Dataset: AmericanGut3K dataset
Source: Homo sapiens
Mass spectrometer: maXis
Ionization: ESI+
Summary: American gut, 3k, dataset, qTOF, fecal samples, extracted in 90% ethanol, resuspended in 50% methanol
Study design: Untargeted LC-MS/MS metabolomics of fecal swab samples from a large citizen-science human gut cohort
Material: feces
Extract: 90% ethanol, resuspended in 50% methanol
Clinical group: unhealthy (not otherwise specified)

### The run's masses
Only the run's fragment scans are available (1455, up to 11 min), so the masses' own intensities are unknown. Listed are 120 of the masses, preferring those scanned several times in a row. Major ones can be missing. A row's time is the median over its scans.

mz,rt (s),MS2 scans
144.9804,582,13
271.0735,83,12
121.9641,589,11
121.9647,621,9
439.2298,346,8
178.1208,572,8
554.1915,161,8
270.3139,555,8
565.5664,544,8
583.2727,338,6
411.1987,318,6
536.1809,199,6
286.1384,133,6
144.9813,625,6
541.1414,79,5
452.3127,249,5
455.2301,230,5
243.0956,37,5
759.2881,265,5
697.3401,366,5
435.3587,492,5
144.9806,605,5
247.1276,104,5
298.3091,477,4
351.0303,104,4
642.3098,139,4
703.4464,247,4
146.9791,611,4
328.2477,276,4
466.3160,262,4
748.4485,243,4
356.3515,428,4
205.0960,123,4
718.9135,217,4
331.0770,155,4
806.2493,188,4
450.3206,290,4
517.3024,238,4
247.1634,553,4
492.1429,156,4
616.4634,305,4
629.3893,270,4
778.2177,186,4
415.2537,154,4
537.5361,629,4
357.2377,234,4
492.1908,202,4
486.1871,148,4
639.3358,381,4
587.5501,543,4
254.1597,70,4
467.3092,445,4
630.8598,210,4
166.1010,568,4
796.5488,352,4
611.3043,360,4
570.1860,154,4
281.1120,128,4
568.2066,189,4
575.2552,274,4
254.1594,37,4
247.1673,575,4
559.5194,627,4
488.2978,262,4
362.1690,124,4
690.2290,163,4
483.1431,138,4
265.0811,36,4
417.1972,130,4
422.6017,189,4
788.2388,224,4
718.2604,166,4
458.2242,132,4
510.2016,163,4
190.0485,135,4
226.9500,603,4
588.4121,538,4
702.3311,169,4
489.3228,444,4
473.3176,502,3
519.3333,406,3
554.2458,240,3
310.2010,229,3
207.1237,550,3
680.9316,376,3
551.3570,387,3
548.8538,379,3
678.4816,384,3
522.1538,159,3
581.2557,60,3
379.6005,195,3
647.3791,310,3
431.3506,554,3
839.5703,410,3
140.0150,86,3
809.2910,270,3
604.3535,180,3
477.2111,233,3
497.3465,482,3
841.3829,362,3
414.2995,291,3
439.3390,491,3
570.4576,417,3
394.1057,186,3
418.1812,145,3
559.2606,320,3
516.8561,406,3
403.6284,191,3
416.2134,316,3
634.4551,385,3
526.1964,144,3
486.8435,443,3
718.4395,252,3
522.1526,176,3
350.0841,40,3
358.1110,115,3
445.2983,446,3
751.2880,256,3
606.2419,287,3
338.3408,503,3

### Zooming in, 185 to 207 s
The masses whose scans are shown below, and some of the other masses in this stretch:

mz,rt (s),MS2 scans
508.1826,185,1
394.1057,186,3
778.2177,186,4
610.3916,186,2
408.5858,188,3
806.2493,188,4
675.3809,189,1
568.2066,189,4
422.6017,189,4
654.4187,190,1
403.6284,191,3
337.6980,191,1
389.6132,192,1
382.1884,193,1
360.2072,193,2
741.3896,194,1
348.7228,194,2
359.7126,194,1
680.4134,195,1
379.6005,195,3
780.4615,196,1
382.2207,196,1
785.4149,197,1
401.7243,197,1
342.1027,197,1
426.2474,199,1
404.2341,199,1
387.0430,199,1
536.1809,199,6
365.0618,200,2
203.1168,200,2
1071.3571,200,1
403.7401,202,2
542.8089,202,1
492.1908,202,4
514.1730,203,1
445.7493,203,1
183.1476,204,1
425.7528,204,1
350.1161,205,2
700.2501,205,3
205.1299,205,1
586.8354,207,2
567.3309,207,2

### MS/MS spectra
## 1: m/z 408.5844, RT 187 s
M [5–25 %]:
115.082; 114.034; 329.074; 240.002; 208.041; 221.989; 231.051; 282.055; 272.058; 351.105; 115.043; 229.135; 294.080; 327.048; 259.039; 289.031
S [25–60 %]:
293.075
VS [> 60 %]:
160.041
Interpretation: No annotation.

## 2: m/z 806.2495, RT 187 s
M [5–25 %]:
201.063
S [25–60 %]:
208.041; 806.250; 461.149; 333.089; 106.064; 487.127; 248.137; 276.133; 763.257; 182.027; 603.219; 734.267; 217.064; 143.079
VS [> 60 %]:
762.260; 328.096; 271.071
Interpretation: Losses from the precursor: CO2 to 762.260.

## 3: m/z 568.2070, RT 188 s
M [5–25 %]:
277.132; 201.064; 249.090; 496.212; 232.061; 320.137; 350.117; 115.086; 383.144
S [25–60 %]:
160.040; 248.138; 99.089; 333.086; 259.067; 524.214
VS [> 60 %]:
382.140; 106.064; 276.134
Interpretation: Tentative composition C24H34N5O9S+. Estimated probability 0.74.
Annotated peaks:
  106.064: C7H8N+
  115.086: C5H11N2O+
  248.138: C13H18N3O2+
  259.067: C8H11N4O6+
  276.134: C14H18N3O3+
  333.086: C11H17N4O6S+
  496.212: C23H34N3O7S+ (CN2O2 lost)
  524.214: C23H34N5O7S+ (CO2 lost)

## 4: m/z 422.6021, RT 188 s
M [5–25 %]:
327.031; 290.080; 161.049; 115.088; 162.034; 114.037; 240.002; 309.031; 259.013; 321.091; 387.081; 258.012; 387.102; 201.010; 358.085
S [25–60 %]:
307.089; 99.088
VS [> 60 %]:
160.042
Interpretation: No annotation.

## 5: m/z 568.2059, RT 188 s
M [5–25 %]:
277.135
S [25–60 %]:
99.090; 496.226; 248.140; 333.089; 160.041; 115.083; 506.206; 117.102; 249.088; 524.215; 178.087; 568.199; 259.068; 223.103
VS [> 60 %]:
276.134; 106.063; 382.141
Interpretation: Tentative composition C24H34N5O9S+. Estimated probability 0.74.
Annotated peaks:
  117.102: C5H13N2O+
  223.103: C6H15N4O5+
  248.140: C13H18N3O2+
  259.068: C8H11N4O6+
  276.134: C14H18N3O3+
  333.089: C16H17N2O4S+
  496.226: C23H34N3O9+ (CN2S lost)
  506.206: C23H32N5O6S+ (CH2O3 lost)
  524.215: C23H34N5O7S+ (CO2 lost)

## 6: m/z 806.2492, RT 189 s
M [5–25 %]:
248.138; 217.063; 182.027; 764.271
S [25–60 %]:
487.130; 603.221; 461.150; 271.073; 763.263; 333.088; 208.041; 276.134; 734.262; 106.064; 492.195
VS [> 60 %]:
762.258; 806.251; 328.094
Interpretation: Losses from the precursor: CO2 to 762.258. Low-mass fragments fit 106.064 C7H8N+.

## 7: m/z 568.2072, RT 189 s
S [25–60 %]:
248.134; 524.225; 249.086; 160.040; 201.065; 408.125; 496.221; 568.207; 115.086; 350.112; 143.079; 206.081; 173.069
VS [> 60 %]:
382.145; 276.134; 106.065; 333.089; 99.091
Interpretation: Tentative composition C24H34N5O9S+. This scan alone may not settle the call. Estimated probability 0.72.
Annotated peaks:
  99.091: C5H11N2+
  106.065: C7H8N+
  115.086: C5H11N2O+
  160.040: C9H6NO2+
  173.069: C8H7N5+•
  206.081: C11H12NO3+
  249.086: C12H13N2O4+
  276.134: C14H18N3O3+
  333.089: C16H17N2O4S+
  350.112: C11H20N5O6S+
  496.221: C22H34N5O6S+ (C2O3 lost)
  568.207: C24H34N5O9S+ precursor

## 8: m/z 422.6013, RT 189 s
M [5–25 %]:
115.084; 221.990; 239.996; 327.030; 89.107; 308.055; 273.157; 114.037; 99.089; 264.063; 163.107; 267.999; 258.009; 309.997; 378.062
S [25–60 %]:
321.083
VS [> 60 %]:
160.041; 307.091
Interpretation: Low-mass fragments fit 163.107 C6H15N2O3+, 89.107 C4H13N2+.

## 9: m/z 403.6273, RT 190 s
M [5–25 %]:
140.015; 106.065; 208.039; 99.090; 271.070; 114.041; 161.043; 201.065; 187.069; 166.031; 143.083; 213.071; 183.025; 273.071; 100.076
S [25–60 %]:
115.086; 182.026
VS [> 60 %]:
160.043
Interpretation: Low-mass fragments fit 115.086 C5H11N2O+, 106.065 C7H8N+, 100.076 C5H10NO+.

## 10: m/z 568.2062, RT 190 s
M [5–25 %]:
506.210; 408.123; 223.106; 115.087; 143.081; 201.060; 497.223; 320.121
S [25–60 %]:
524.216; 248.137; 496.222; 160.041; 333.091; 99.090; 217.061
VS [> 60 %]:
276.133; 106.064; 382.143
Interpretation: Ion C24H34N5O9S+, likely [M+H]+ of C24H33N5O9S; structure open. Estimated probability 0.70.
Annotated peaks:
  115.087: C5H11N2O+
  143.081: C6H11N2O2+
  201.060: C5H13O8+
  217.061: C11H9N2O3+
  276.133: C14H18N3O3+
  382.143: C17H24N3O5S+ (C7H10N2O4 lost)
  408.123: C18H22N3O6S+ (C6H12N2O3 lost)
  496.222: C22H34N5O6S+ (C2O3 lost)
  506.210: C24H32N3O9+ (H2N2S lost)
  524.216: C23H34N5O7S+ (CO2 lost)

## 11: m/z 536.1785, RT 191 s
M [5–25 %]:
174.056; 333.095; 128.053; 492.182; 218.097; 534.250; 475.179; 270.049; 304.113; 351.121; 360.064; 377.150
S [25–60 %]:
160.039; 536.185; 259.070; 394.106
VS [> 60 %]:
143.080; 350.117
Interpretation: Tentatively CCN1CCN(C(=O)NC(C(=O)NC(C(=O)O)C2NC(C(=O)O)C(C)(C)S2)c2ccccc2)C(=O)C1=O or a related isomer (C23H29N5O8S, [M+H]+). Estimated probability 0.70. Likely class: Carboxylic acids and derivatives.
Annotated peaks:
  128.053: C6H10NS+
  160.039: C9H6NO2+
  174.056: C10H8NO2+
  350.117: C16H20N3O4S+ (C7H10N2O4 lost)
  360.064: C16H14N3O5S+ (C7H16N2O3 lost)
  394.106: C17H20N3O6S+ (C6H10N2O2 lost)
  475.179: C22H27N4O8+ (CH3NS lost)
  536.185: C23H30N5O8S+ precursor

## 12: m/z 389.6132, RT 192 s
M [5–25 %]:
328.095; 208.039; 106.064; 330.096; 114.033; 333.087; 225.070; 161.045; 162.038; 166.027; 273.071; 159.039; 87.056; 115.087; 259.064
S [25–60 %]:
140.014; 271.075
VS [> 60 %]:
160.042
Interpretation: Low-mass fragments fit 115.087 C5H11N2O+, 106.064 C7H8N+.

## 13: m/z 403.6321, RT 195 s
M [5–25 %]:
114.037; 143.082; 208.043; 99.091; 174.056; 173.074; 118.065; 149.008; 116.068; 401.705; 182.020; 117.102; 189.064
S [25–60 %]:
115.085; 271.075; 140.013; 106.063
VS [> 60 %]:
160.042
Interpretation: Low-mass fragments fit 118.065 C8H8N+, 117.102 C5H13N2O+, 99.091 C5H11N2+.

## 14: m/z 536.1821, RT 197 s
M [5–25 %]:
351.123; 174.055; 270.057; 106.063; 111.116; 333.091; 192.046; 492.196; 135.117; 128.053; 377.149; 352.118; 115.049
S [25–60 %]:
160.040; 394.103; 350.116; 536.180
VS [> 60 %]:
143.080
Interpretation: Tentatively CCN1CCN(C(=O)NC(C(=O)NC(C(=O)O)C2NC(C(=O)O)C(C)(C)S2)c2ccccc2)C(=O)C1=O or a related isomer (C23H29N5O8S, [M+H]+). Estimated probability 0.68. Likely class: Carboxylic acids and derivatives.
Annotated peaks:
  111.116: C8H15+
  115.049: C4H7N2O2+
  128.053: C6H10NS+
  135.117: C10H15+
  143.080: C6H11N2O2+
  160.040: C9H6NO2+
  174.055: C10H8NO2+
  270.057: C15H12NO2S+
  350.116: C16H20N3O4S+ (C7H10N2O4 lost)
  536.180: C23H30N5O8S+ precursor

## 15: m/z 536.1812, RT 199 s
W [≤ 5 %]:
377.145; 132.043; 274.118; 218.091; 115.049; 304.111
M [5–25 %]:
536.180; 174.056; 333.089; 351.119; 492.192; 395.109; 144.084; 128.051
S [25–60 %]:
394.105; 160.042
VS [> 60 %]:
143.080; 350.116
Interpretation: [M+H]+ of C23H29N5O8S; probably CCN1CCN(C(=O)NC(C(=O)NC(C(=O)O)C2NC(C(=O)O)C(C)(C)S2)c2ccccc2)C(=O)C1=O or a near isomer. Estimated probability 0.75.
Annotated peaks:
  160.042: C6H10NO2S+
  333.089: C16H17N2O4S+
  350.116: C16H20N3O4S+ (C7H10N2O4 lost)
  394.105: C17H20N3O6S+ (C6H10N2O2 lost)
  492.192: C22H30N5O6S+ (CO2 lost)
  536.180: C23H30N5O8S+ precursor

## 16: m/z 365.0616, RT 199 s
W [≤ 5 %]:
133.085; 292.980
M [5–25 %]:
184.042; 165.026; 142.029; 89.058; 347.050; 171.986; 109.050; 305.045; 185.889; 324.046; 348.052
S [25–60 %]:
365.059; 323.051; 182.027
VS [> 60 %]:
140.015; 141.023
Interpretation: Ion C16H17N2O4S2+, likely [M+H]+ of C16H16N2O4S2; structure open. Estimated probability 0.92. Likely class: Benzene and substituted derivatives.
Annotated peaks:
  109.050: C3H9O4+
  141.023: C6H7NOS+•
  182.027: C8H8NO2S+ (C8H9NO2S lost)
  184.042: C8H10NO2S+ (C8H7NO2S lost)
  323.051: C14H15N2O3S2+ (C2H2O lost)
  347.050: C16H15N2O3S2+ (H2O lost)
  365.059: C16H17N2O4S2+ precursor

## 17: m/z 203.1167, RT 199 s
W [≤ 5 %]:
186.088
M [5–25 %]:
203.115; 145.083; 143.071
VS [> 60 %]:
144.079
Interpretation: Ion formula C12H15N2O+; adduct and structure open. This scan alone may not settle the call.

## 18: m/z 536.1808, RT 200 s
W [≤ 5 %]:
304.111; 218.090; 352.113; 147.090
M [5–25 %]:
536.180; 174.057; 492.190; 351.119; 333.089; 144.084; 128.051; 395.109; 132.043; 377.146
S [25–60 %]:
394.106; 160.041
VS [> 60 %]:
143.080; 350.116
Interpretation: [M+H]+ of C23H29N5O8S; probably CCN1CCN(C(=O)NC(C(=O)NC(C(=O)O)C2NC(C(=O)O)C(C)(C)S2)c2ccccc2)C(=O)C1=O or a near isomer. Estimated probability 0.75. Likely class: Carboxylic acids and derivatives.
Annotated peaks:
  132.043: C8H6NO+
  304.111: C15H18N3O2S+
  333.089: C16H17N2O4S+
  350.116: C16H20N3O4S+ (C7H10N2O4 lost)
  394.106: C17H20N3O6S+ (C6H10N2O2 lost)
  492.190: C22H30N5O6S+ (CO2 lost)
  536.180: C23H30N5O8S+ precursor

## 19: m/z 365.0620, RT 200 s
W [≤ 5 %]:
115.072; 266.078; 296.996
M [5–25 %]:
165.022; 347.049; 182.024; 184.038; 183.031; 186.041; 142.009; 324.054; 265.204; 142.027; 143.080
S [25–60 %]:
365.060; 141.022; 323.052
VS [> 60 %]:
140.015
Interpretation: Ion C16H17N2O4S2+, likely [M+H]+ of C16H16N2O4S2; structure open. Estimated probability 0.92. Likely class: Benzene and substituted derivatives.
Annotated peaks:
  141.022: C3H9O4S+
  165.022: C5H9O4S+
  184.038: C11H6NO2+ (C5H11NO2S2 lost)
  186.041: C8H12NS2+ (C8H5NO4 lost)
  323.052: C14H15N2O3S2+ (C2H2O lost)
  347.049: C16H15N2O3S2+ (H2O lost)
  365.060: C16H17N2O4S2+ precursor

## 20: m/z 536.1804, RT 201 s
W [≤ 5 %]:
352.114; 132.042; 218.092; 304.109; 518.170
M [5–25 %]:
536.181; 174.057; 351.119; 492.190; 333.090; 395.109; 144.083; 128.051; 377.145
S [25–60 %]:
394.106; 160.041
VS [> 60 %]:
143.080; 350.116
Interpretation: Tentatively CCN1CCN(C(=O)NC(C(=O)NC(C(=O)O)C2NC(C(=O)O)C(C)(C)S2)c2ccccc2)C(=O)C1=O or a related isomer (C23H29N5O8S, [M+H]+). Estimated probability 0.66.
Annotated peaks:
  174.057: C7H12NO2S+
  333.090: C16H17N2O4S+
  350.116: C16H20N3O4S+ (C7H10N2O4 lost)
  352.114: C15H18N3O7+ (C8H12N2OS lost)
  377.145: C17H21N4O6+ (C6H9NO2S lost)
  394.106: C17H20N3O6S+ (C6H10N2O2 lost)
  492.190: C22H30N5O6S+ (CO2 lost)
  536.181: C23H30N5O8S+ precursor

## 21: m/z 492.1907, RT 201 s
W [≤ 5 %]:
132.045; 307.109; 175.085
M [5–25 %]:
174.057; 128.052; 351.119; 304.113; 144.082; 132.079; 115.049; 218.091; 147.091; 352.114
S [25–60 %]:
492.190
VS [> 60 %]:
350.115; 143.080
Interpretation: Likely CCN1CCN(C(=O)NC(C(=O)NCC2NC(C(=O)O)C(C)(C)S2)c2ccccc2)C(=O)C1=O (C22H29N5O6S, [M+H]+). Estimated probability 0.77. Likely class: Carboxylic acids and derivatives.
Ranked candidates for C22H29N5O6S [M+H]+:
  CCN1CCN(C(=O)NC(C(=O)NCC2NC(C(=O)O)C(C)(C)S2)c2ccccc2)C(=O)C1=O (77%)
  not listed (23%)
Annotated peaks:
  128.052: C6H10NS+
  132.045: C8H6NO+
  147.091: C9H11N2+
  218.091: C11H12N3O2+
  304.113: C20H18NS+
  350.115: C16H20N3O4S+ (C6H10N2O2 lost)
  492.190: C22H30N5O6S+ precursor

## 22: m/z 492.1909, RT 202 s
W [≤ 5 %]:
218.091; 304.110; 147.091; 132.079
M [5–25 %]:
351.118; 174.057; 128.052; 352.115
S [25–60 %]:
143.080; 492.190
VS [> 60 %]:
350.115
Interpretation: Likely CCN1CCN(C(=O)NC(C(=O)NCC2NC(C(=O)O)C(C)(C)S2)c2ccccc2)C(=O)C1=O (C22H29N5O6S, [M+H]+). Estimated probability 0.77. Likely class: Carboxylic acids and derivatives.
Ranked candidates for C22H29N5O6S [M+H]+:
  CCN1CCN(C(=O)NC(C(=O)NCC2NC(C(=O)O)C(C)(C)S2)c2ccccc2)C(=O)C1=O (77%)
  not listed (23%)
Annotated peaks:
  128.052: C6H10NS+
  218.091: C11H12N3O2+
  350.115: C16H20N3O4S+ (C6H10N2O2 lost)
  492.190: C22H30N5O6S+ precursor

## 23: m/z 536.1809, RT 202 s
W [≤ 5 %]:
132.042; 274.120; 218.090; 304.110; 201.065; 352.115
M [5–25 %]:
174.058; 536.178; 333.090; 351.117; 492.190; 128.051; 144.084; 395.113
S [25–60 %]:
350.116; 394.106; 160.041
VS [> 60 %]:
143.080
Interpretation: [M+H]+ of C23H29N5O8S; probably CCN1CCN(C(=O)NC(C(=O)NC(C(=O)O)C2NC(C(=O)O)C(C)(C)S2)c2ccccc2)C(=O)C1=O or a near isomer. Estimated probability 0.75. Likely class: Carboxylic acids and derivatives.
Annotated peaks:
  174.058: C7H12NO2S+
  304.110: C15H18N3O2S+
  333.090: C16H17N2O4S+
  350.116: C16H20N3O4S+ (C7H10N2O4 lost)
  394.106: C17H20N3O6S+ (C6H10N2O2 lost)
  492.190: C22H30N5O6S+ (CO2 lost)
  536.178: C23H30N5O8S+ precursor

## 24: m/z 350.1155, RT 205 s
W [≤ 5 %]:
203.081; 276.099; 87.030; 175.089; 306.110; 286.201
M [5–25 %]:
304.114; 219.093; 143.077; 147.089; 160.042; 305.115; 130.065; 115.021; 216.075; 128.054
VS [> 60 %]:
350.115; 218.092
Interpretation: Ion C16H20N3O4S+, likely [M+H]+ of C16H19N3O4S; structure open. This scan alone may not settle the call. Estimated probability 0.78.
Ranked candidates for C16H19N3O4S [M+H]+:
  Ampicillin, CC1(C)SC2C(NC(=O)C(N)c3ccccc3)C(=O)N2C1C(=O)O (19%)
  CC1(C)SC(C2NC(=O)C(c3ccccc3)NC2=O)NC1C(=O)O (8%)
  not listed (73%)
Annotated peaks:
  115.021: C5H7OS+
  128.054: C6H10NS+
  130.065: C9H8N+
  160.042: C6H10NO2S+ (C10H10N2O2 lost)
  175.089: C7H15N2OS+ (C9H5NO3 lost)
  203.081: C11H11N2O2+ (C5H9NO2S lost)
  216.075: C11H10N3O2+ (C5H10O2S lost)
  218.092: C11H12N3O2+ (C5H8O2S lost)
  350.115: C16H20N3O4S+ precursor

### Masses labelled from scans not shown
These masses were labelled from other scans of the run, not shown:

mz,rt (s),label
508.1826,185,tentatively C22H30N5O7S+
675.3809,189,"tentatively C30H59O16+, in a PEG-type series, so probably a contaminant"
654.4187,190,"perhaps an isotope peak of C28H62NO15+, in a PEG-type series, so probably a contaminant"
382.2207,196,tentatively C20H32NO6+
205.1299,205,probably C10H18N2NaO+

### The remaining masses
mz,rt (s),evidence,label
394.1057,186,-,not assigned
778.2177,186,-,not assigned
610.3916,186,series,"likely a PEG-type polymer or detergent, one of a series with steps of C2H4O"
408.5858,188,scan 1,not assigned
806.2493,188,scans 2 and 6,not assigned
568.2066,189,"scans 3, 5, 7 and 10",probably C24H33N5O9S [M+H]+
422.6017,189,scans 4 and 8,not assigned
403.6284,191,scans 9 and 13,not assigned
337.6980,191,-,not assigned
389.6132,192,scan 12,not assigned
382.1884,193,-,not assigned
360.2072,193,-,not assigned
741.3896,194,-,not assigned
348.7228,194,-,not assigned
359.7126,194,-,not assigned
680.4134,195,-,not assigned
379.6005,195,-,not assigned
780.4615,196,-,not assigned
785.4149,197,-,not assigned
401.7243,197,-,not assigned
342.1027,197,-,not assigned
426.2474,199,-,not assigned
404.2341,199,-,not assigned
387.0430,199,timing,probably [M+Na]+ of the molecule that gives 365.0618 (C16H16N2O4S2)
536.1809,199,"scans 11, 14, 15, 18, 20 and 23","likely CCN1CCN(C(=O)NC(C(=O)NC(C(=O)O)C2NC(C(=O)O)C(C)(C)S2)c2ccccc2)C(=O)C1=O or an isomer, C23H29N5O8S [M+H]+"
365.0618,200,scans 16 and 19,probably C16H16N2O4S2 [M+H]+
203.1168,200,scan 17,probably C12H15N2O+
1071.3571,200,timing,probably [2M+H]+ of the molecule that gives 536.1809 (C23H29N5O8S)
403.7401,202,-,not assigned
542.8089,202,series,"likely a PEG-type polymer or detergent, one of a series with steps of C2H4O"
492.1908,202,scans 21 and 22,"likely CCN1CCN(C(=O)NC(C(=O)NCC2NC(C(=O)O)C(C)(C)S2)c2ccccc2)C(=O)C1=O, C22H29N5O6S [M+H]+"
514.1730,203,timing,probably [M+Na]+ of the molecule that gives 492.1908 (C22H29N5O6S)
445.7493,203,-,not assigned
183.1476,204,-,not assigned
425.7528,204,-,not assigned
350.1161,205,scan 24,probably C16H19N3O4S [M+H]+
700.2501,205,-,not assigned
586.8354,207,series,"likely a PEG-type polymer or detergent, one of a series with steps of C2H4O"
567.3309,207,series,"likely a PEG-type polymer or detergent, one of a series with steps of C2H4O"

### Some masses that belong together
- At 199 s, 2 masses probably come from one molecule, likely CCN1CCN(C(=O)NC(C(=O)NC(C(=O)O)C2NC(C(=O)O)C(C)(C)S2)c2ccccc2)C(=O)C1=O or an isomer (C23H29N5O8S): 536.1809 [M+H]+ and 1071.3571 [2M+H]+.
- At 200 s, 2 masses probably come from one molecule, C16H16N2O4S2: 365.0618 [M+H]+ and 387.0430 [M+Na]+.
- At 202 s, 2 masses probably come from one molecule, likely CCN1CCN(C(=O)NC(C(=O)NCC2NC(C(=O)O)C(C)(C)S2)c2ccccc2)C(=O)C1=O (C22H29N5O6S): 492.1908 [M+H]+ and 514.1730 [M+Na]+.